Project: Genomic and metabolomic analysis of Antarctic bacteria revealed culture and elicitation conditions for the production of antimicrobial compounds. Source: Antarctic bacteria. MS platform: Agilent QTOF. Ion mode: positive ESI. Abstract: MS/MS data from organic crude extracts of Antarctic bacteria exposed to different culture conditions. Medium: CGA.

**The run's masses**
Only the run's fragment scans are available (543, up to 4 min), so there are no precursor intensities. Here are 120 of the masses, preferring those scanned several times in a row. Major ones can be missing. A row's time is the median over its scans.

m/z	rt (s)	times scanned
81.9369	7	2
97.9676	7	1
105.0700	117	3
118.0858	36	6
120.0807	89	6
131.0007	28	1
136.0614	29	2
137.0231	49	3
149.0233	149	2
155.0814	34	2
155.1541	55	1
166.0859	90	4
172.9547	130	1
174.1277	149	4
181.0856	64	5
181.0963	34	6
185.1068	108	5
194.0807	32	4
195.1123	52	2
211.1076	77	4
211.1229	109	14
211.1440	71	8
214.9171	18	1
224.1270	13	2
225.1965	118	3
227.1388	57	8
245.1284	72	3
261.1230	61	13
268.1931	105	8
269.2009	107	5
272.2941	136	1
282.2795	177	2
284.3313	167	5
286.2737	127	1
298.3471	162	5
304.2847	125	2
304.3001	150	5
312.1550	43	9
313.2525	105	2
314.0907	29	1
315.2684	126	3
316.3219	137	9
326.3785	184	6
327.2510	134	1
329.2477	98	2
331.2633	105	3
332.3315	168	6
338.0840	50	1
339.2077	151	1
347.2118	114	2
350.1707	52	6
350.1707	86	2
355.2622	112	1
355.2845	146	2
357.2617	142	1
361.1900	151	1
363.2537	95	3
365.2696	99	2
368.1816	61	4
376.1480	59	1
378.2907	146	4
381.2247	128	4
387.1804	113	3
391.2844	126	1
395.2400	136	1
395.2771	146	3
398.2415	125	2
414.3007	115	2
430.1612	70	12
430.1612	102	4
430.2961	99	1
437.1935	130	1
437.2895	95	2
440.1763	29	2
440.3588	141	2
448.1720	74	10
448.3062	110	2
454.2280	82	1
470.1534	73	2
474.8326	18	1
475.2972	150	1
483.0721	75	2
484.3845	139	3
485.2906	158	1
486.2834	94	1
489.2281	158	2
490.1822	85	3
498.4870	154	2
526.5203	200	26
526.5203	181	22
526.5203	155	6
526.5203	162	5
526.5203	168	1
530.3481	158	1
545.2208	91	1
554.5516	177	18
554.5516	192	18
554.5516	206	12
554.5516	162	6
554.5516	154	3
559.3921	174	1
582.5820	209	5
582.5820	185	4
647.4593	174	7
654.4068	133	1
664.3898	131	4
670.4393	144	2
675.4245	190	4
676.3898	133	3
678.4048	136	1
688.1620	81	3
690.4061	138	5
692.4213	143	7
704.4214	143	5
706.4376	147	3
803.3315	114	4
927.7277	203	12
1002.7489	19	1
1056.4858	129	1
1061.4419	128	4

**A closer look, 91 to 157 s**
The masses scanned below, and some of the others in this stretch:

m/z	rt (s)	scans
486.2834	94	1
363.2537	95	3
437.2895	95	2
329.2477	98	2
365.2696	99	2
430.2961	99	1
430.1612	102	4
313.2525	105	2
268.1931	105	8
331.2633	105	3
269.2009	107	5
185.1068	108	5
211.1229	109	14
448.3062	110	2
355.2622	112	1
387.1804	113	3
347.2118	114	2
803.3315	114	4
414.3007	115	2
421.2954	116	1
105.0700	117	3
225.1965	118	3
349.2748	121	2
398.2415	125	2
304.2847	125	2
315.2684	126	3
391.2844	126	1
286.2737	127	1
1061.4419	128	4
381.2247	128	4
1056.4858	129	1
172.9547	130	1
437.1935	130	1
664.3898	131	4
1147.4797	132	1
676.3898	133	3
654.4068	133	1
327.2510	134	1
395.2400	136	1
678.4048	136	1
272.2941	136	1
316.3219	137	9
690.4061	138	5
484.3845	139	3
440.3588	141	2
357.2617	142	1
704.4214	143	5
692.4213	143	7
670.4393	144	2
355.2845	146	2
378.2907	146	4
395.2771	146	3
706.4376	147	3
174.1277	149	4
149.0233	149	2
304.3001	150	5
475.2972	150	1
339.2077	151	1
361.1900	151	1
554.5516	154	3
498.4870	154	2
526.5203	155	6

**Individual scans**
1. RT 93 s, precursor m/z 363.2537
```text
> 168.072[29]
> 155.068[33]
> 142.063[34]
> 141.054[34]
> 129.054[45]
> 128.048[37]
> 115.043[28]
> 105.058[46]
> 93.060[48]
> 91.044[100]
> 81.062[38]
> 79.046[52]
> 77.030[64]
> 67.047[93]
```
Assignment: The ion is C22H35O4+. This scan alone may not settle the call. Some main peaks are unassigned, so the spectrum may be mixed.

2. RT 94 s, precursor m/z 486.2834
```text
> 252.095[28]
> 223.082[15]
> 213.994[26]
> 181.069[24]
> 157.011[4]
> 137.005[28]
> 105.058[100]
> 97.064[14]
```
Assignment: Ranked ion formulas (unconfirmed): C25H44NO6S+ 0.16.

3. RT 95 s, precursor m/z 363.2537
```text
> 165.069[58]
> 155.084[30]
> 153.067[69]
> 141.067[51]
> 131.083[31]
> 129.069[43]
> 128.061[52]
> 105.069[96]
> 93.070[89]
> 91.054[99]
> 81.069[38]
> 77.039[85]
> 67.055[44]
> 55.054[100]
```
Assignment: Likely formula C22H34O4 ([M+H]+, ion C22H35O4+). Estimated probability 0.90.
Peak formulas, by exact mass:
- 55.054 C4H7+
- 67.055 C5H7+
- 77.039 C6H5+
- 81.069 C6H9+
- 91.054 C7H7+
- 93.070 C7H9+
- 105.069 C8H9+
- 129.069 C10H9+
- 155.084 C12H11+
- 165.069 C13H9+

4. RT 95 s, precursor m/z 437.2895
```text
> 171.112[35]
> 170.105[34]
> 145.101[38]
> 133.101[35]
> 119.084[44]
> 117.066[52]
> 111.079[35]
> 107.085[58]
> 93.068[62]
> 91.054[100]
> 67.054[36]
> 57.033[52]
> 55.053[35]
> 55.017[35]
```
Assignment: Likely formula C25H40O6 ([M+H]+, ion C25H41O6+). Estimated probability 0.85.
Peak formulas, by exact mass:
- 55.017 C3H3O+
- 55.053 C4H7+
- 57.033 C3H5O+
- 67.054 C5H7+
- 91.054 C7H7+
- 93.068 C7H9+
- 107.085 C8H11+
- 111.079 C7H11O+
- 119.084 C9H11+
- 133.101 C10H13+
- 145.101 C11H13+
Candidates for C25H40O6 [M+H]+, with the chance of each:
- 0.46 Simvastatin acid, CCC(C)(C)C(=O)OC1CC(C)C=C2C=CC(C)C(CCC(O)CC(O)CC(=O)O)C21
- 0.54 not listed

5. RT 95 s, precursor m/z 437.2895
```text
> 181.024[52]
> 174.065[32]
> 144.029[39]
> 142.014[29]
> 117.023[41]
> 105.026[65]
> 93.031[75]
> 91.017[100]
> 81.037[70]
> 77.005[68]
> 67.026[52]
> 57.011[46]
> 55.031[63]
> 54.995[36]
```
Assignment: The ion is C25H41O6+. This scan alone may not settle the call. Some main peaks are unassigned, so the spectrum may be mixed.

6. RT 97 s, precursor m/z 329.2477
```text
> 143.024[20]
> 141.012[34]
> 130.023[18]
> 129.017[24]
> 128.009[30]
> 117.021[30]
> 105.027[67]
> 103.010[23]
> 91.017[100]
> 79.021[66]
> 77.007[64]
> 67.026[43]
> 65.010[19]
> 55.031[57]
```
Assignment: The ion is C22H33O2+. This scan alone may not settle the call. Some main peaks are unassigned, so the spectrum may be mixed.

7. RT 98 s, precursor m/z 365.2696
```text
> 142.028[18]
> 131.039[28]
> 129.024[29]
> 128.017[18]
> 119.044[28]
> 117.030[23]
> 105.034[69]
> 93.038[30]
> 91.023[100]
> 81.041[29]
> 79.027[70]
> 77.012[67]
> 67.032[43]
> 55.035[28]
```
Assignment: Ion formula probably C22H37O4+. This scan alone may not settle the call. Some main peaks are unassigned, so the spectrum may be mixed.

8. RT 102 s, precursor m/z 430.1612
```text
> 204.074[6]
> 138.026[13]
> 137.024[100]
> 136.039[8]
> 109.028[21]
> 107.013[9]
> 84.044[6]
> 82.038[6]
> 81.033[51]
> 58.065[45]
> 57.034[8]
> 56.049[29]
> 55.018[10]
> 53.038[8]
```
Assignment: By mass alone: 58.065 C3H8N+, 57.034 C3H5O+, 56.049 C3H6N+, 55.018 C3H3O+.

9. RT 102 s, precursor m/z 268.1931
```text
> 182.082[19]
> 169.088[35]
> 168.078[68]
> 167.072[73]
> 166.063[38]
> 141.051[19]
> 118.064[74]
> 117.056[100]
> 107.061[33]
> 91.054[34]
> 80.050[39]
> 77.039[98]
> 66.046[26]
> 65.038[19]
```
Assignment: By mass alone: 80.050 C5H6N+, 77.039 C6H5+, 65.038 C5H5+.

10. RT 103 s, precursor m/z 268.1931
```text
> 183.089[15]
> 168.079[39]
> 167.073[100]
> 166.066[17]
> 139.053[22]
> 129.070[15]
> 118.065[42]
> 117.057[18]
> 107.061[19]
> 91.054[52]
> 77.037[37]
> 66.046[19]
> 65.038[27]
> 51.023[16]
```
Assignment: Unknown.

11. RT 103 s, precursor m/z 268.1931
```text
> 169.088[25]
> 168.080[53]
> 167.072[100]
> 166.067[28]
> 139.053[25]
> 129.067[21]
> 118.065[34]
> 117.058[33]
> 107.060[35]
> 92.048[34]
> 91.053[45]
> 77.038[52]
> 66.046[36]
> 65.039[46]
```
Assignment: By mass alone: 65.039 C5H5+.

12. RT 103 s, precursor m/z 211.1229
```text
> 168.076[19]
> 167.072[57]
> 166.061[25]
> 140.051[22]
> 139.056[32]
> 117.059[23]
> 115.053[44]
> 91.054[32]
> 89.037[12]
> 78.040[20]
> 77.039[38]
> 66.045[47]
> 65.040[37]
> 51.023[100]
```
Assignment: Likely formula C14H14N2 ([M+H]+, ion C14H15N2+). Estimated probability 0.87.
Peak formulas, by exact mass:
- 51.023 C4H3+
- 65.040 C5H5+
- 77.039 C6H5+
- 89.037 C7H5+
- 91.054 C7H7+
- 115.053 C9H7+ loss of C5H8N2
Candidates for C14H14N2 [M+H]+, with the chance of each:
- 0.07 N,N-diphenylaziridin-1-amine, c1ccc(N(c2ccccc2)N2CC2)cc1
- 0.05 2-ethenyl-1,1-diphenylhydrazine, C=CNN(c1ccccc1)c1ccccc1
- 0.88 not listed

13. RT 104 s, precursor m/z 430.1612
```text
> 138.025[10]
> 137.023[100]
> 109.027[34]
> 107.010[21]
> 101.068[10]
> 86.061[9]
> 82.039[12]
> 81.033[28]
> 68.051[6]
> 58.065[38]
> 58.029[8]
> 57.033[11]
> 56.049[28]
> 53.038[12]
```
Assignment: By mass alone: 58.065 C3H8N+, 58.029 C2H4NO+, 57.033 C3H5O+, 56.049 C3H6N+.

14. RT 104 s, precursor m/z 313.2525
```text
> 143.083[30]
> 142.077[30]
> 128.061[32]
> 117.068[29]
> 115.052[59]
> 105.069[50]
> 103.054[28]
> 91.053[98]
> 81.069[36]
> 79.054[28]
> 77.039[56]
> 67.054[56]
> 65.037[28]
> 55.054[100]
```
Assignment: Likely formula C22H32O ([M+H]+, ion C22H33O+). Estimated probability 0.84.
Peak formulas, by exact mass:
- 55.054 C4H7+
- 65.037 C5H5+
- 67.054 C5H7+
- 77.039 C6H5+
- 79.054 C6H7+
- 81.069 C6H9+
- 91.053 C7H7+
- 103.054 C8H7+
- 105.069 C8H9+
- 115.052 C9H7+
- 117.068 C9H9+

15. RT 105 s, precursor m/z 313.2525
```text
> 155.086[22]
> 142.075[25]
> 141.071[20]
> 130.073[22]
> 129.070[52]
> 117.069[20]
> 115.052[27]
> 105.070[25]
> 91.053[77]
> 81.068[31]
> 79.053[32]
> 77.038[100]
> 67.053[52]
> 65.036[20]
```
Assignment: Likely formula C22H32O ([M+H]+, ion C22H33O+). Estimated probability 0.84.
Peak formulas, by exact mass:
- 67.053 C5H7+
- 77.038 C6H5+
- 79.053 C6H7+
- 81.068 C6H9+
- 91.053 C7H7+
- 105.070 C8H9+
- 115.052 C9H7+
- 117.069 C9H9+
- 129.070 C10H9+
- 141.071 C11H9+
- 155.086 C12H11+

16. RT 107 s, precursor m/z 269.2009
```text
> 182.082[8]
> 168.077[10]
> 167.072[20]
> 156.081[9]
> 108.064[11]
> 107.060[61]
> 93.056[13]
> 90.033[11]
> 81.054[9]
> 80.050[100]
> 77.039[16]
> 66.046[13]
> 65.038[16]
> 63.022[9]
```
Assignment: C18H24N2, [M+H]+: 6PPD or an isomer (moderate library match). CC(C)CC(C)Nc1ccc(Nc2ccccc2)cc1.
Peak formulas, by exact mass:
- 65.038 C5H5+
- 80.050 C5H6N+
- 107.060 C6H7N2+

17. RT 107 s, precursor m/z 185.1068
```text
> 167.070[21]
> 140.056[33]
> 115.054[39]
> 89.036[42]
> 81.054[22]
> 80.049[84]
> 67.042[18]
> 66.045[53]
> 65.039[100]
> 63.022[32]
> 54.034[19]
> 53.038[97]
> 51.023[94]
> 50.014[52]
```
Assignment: Likely formula C12H12N2 ([M+H]+, ion C12H13N2+). Estimated probability 0.96.
Peak formulas, by exact mass:
- 51.023 C4H3+
- 53.038 C4H5+
- 54.034 C3H4N+
- 63.022 C5H3+
- 65.039 C5H5+
- 80.049 C5H6N+
- 115.054 C9H7+ loss of C3H6N2

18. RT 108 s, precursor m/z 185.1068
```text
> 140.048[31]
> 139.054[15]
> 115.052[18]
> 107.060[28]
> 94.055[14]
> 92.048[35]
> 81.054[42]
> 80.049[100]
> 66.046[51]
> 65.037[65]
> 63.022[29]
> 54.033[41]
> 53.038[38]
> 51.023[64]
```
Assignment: Likely formula C12H12N2 ([M+H]+, ion C12H13N2+). Estimated probability 0.96.
Peak formulas, by exact mass:
- 51.023 C4H3+
- 53.038 C4H5+
- 54.033 C3H4N+
- 63.022 C5H3+
- 65.037 C5H5+
- 80.049 C5H6N+
- 92.048 C6H6N+ loss of C6H7N
- 107.060 C6H7N2+ loss of C6H6
- 139.054 C11H7+ loss of CH6N2
- 140.048 C10H6N+ loss of C2H7N

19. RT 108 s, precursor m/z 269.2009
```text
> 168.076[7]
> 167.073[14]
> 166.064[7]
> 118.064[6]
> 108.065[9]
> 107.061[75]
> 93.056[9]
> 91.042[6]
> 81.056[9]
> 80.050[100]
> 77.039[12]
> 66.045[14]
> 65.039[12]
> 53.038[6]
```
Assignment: Level 3: C18H24N2 | [M+H]+ | 6PPD or isomer | CC(C)CC(C)Nc1ccc(Nc2ccccc2)cc1.
Peak formulas, by exact mass:
- 53.038 C4H5+
- 65.039 C5H5+
- 80.050 C5H6N+
- 107.061 C6H7N2+

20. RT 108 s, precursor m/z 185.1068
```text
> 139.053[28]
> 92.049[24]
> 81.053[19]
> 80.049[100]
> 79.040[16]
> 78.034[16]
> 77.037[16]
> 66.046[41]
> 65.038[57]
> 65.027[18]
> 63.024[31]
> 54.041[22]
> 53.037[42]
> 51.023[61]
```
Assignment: Likely formula C12H12N2 ([M+H]+, ion C12H13N2+). Estimated probability 0.97.
Peak formulas, by exact mass:
- 51.023 C4H3+
- 53.037 C4H5+
- 63.024 C5H3+
- 65.038 C5H5+
- 77.037 C6H5+
- 78.034 C5H4N+
- 80.049 C5H6N+
- 92.049 C6H6N+ loss of C6H7N
- 139.053 C11H7+ loss of CH6N2

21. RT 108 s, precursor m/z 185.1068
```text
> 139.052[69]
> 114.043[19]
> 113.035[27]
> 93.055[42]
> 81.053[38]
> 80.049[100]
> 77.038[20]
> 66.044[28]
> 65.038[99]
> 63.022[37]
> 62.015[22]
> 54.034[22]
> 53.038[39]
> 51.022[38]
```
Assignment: Likely formula C12H12N2 ([M+H]+, ion C12H13N2+). Estimated probability 0.95.
Peak formulas, by exact mass:
- 51.022 C4H3+
- 53.038 C4H5+
- 54.034 C3H4N+
- 63.022 C5H3+
- 65.038 C5H5+
- 77.038 C6H5+
- 80.049 C5H6N+
Candidates for C12H12N2 [M+H]+, with the chance of each:
- 0.08 N-Phenyl-1,4-benzenediamine, Nc1ccc(Nc2ccccc2)cc1
- 0.08 2-N-phenylbenzene-1,2-diamine, Nc1ccccc1Nc1ccccc1
- 0.84 not listed

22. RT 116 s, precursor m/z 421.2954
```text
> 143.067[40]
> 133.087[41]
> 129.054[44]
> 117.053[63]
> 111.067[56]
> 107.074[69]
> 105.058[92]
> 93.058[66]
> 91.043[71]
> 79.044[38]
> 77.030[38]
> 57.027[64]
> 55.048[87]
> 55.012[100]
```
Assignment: Ion formula probably C25H41O5+. This scan alone may not settle the call. Some main peaks are unassigned, so the spectrum may be mixed.

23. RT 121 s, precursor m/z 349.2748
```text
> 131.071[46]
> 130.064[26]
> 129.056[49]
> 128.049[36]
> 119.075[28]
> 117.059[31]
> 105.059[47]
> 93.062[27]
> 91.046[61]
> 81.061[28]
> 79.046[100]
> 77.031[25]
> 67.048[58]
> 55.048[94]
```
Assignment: By mass alone: 128.049 C9H6N+.

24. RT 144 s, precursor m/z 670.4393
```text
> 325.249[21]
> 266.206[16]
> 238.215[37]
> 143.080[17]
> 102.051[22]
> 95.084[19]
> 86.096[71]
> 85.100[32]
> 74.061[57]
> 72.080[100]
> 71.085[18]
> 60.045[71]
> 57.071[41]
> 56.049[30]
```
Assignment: Likely formula C33H59N5O9 ([M+H]+, ion C33H60N5O9+). Estimated probability 0.93. Class: Peptidomimetics.
Peak formulas, by exact mass:
- 56.049 C3H6N+
- 57.071 C4H9+
- 60.045 C2H6NO+
- 71.085 C5H11+
- 72.080 C4H10N+
- 74.061 C3H8NO+
- 85.100 C6H13+
- 86.096 C5H12N+
- 95.084 C7H11+
- 238.215 C15H28NO+
- 266.206 C11H28N3O4+
Candidates for C33H59N5O9 [M+H]+, with the chance of each:
- 0.37 Stephensiolide I, CCCCCCCCCCCC(=O)NC1C(=O)NC(CO)C(=O)NC(CO)C(=O)NC(C(C)C)C(=O)NC(C(C)CC)C(=O)OC1C
- 0.63 not listed

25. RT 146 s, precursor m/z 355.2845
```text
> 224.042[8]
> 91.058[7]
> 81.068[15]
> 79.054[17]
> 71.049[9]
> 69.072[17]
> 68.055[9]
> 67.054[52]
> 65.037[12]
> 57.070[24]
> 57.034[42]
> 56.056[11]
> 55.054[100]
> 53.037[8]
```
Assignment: The ion is C21H39O4+. Estimated probability 1.00.
Peak formulas, by exact mass:
- 53.037 C4H5+
- 55.054 C4H7+
- 57.034 C3H5O+
- 57.070 C4H9+
- 67.054 C5H7+
- 71.049 C4H7O+
- 79.054 C6H7+
- 81.068 C6H9+

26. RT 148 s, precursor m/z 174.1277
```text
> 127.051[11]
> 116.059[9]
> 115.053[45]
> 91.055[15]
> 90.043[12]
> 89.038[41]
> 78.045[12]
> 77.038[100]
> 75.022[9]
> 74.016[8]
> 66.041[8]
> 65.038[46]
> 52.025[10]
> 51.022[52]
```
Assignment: The ion is C12H16N+. Estimated probability 1.00.
Peak formulas, by exact mass:
- 51.022 C4H3+
- 65.038 C5H5+
- 77.038 C6H5+ loss of C6H11N
- 89.038 C7H5+ loss of C5H11N
- 91.055 C7H7+ loss of C5H9N
- 115.053 C9H7+ loss of C3H9N

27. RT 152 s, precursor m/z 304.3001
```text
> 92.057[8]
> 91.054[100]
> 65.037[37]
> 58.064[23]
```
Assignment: [M]+ of C21H38N: Benzododecinium, CCCCCCCCCCCC[N+](C)(C)Cc1ccccc1, or an isomer much like it. Estimated probability 0.90. Class: Benzene and substituted derivatives.
Peak formulas, by exact mass:
- 58.064 C3H8N+
- 65.037 C5H5+
- 91.054 C7H7+

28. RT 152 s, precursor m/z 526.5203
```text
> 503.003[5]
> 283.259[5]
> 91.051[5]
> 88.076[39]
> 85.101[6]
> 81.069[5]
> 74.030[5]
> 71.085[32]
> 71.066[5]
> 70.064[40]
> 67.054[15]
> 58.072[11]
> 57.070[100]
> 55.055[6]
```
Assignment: The ion is C33H68NO3+. Estimated probability 0.96.
Peak formulas, by exact mass:
- 55.055 C4H7+
- 57.070 C4H9+
- 67.054 C5H7+
- 71.085 C5H11+
- 81.069 C6H9+
- 85.101 C6H13+

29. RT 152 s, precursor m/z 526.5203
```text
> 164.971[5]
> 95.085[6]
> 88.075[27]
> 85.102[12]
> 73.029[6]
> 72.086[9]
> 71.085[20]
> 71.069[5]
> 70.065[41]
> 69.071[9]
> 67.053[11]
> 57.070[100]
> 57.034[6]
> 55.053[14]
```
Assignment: The ion is C33H68NO3+. Estimated probability 0.96.
Peak formulas, by exact mass:
- 55.053 C4H7+
- 57.034 C3H5O+
- 57.070 C4H9+
- 67.053 C5H7+
- 69.071 C5H9+
- 71.085 C5H11+
- 73.029 C3H5O2+
- 85.102 C6H13+
- 95.085 C7H11+

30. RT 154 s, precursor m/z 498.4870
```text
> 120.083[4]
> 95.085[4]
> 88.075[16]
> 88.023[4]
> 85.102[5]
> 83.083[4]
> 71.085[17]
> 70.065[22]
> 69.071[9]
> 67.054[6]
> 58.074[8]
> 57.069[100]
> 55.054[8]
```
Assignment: The ion is C31H64NO3+. Estimated probability 0.93.
Peak formulas, by exact mass:
- 55.054 C4H7+
- 57.069 C4H9+
- 67.054 C5H7+
- 69.071 C5H9+
- 71.085 C5H11+
- 85.102 C6H13+
- 95.085 C7H11+

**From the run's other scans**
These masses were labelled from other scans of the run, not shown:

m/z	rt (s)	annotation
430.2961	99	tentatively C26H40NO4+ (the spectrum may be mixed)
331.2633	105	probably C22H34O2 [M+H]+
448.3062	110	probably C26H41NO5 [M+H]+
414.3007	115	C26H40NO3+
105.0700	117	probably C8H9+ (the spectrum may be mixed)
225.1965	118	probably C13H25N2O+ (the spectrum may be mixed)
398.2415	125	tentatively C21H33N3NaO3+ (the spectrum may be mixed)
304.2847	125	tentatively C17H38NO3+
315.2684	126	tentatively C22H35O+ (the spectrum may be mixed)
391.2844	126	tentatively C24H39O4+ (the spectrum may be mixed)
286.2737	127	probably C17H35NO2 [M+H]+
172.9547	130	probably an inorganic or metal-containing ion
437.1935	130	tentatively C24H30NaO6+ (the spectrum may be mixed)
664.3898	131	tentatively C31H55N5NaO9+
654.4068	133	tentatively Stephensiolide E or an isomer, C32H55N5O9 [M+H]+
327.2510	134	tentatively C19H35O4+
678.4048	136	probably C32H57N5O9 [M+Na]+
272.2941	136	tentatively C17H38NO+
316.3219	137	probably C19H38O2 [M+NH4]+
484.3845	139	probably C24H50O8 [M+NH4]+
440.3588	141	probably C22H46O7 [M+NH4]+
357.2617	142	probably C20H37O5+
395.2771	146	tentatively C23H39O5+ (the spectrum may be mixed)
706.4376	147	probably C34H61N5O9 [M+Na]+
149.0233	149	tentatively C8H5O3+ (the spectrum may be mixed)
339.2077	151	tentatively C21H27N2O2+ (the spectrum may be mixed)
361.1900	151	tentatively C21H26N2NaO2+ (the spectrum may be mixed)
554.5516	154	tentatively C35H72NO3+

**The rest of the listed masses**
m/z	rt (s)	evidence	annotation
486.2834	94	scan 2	not assigned
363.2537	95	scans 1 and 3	probably C22H34O4 [M+H]+
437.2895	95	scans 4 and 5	probably C25H40O6 [M+H]+
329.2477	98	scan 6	probably C22H33O2+ (the spectrum may be mixed)
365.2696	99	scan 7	tentatively C22H37O4+ (the spectrum may be mixed)
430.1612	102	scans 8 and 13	not assigned
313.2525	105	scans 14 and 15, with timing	probably [M+H-H2O]+ of the molecule that gives 331.2633 (C22H34O2)
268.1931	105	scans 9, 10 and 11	not assigned
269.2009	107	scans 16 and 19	tentatively 6PPD or an isomer, C18H24N2 [M+H]+, usually a lab contaminant
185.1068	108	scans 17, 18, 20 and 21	probably C12H12N2 [M+H]+
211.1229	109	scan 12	probably C14H14N2 [M+H]+
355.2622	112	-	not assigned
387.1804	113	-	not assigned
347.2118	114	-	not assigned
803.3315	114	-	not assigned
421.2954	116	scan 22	tentatively C25H41O5+ (the spectrum may be mixed)
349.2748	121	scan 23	not assigned
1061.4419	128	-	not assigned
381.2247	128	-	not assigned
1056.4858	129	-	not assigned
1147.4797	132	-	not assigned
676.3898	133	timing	probably [M+Na]+ of the molecule that gives 654.4068 (tentatively Stephensiolide E or an isomer)
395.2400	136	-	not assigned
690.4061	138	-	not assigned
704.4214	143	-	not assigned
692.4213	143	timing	probably [M+Na]+ of the molecule that gives 670.4393 (C33H59N5O9)
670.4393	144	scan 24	probably C33H59N5O9 [M+H]+
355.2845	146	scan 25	C21H39O4+
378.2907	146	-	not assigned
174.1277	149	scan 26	C12H16N+
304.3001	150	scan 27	Benzododecinium or an isomer, C21H38N [M]+, usually a lab contaminant
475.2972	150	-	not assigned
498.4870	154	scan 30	C31H64NO3+
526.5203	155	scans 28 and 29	C33H68NO3+

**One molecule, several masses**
- At 105 s, 2 masses probably come from one molecule, C22H34O2: 331.2633 [M+H]+ and 313.2525 [M+H-H2O]+.
- At 133 s, 2 masses probably come from one molecule, tentatively Stephensiolide E or an isomer (C32H55N5O9): 654.4068 [M+H]+ and 676.3898 [M+Na]+.
- At 144 s, 2 masses probably come from one molecule, C33H59N5O9: 670.4393 [M+H]+ and 692.4213 [M+Na]+.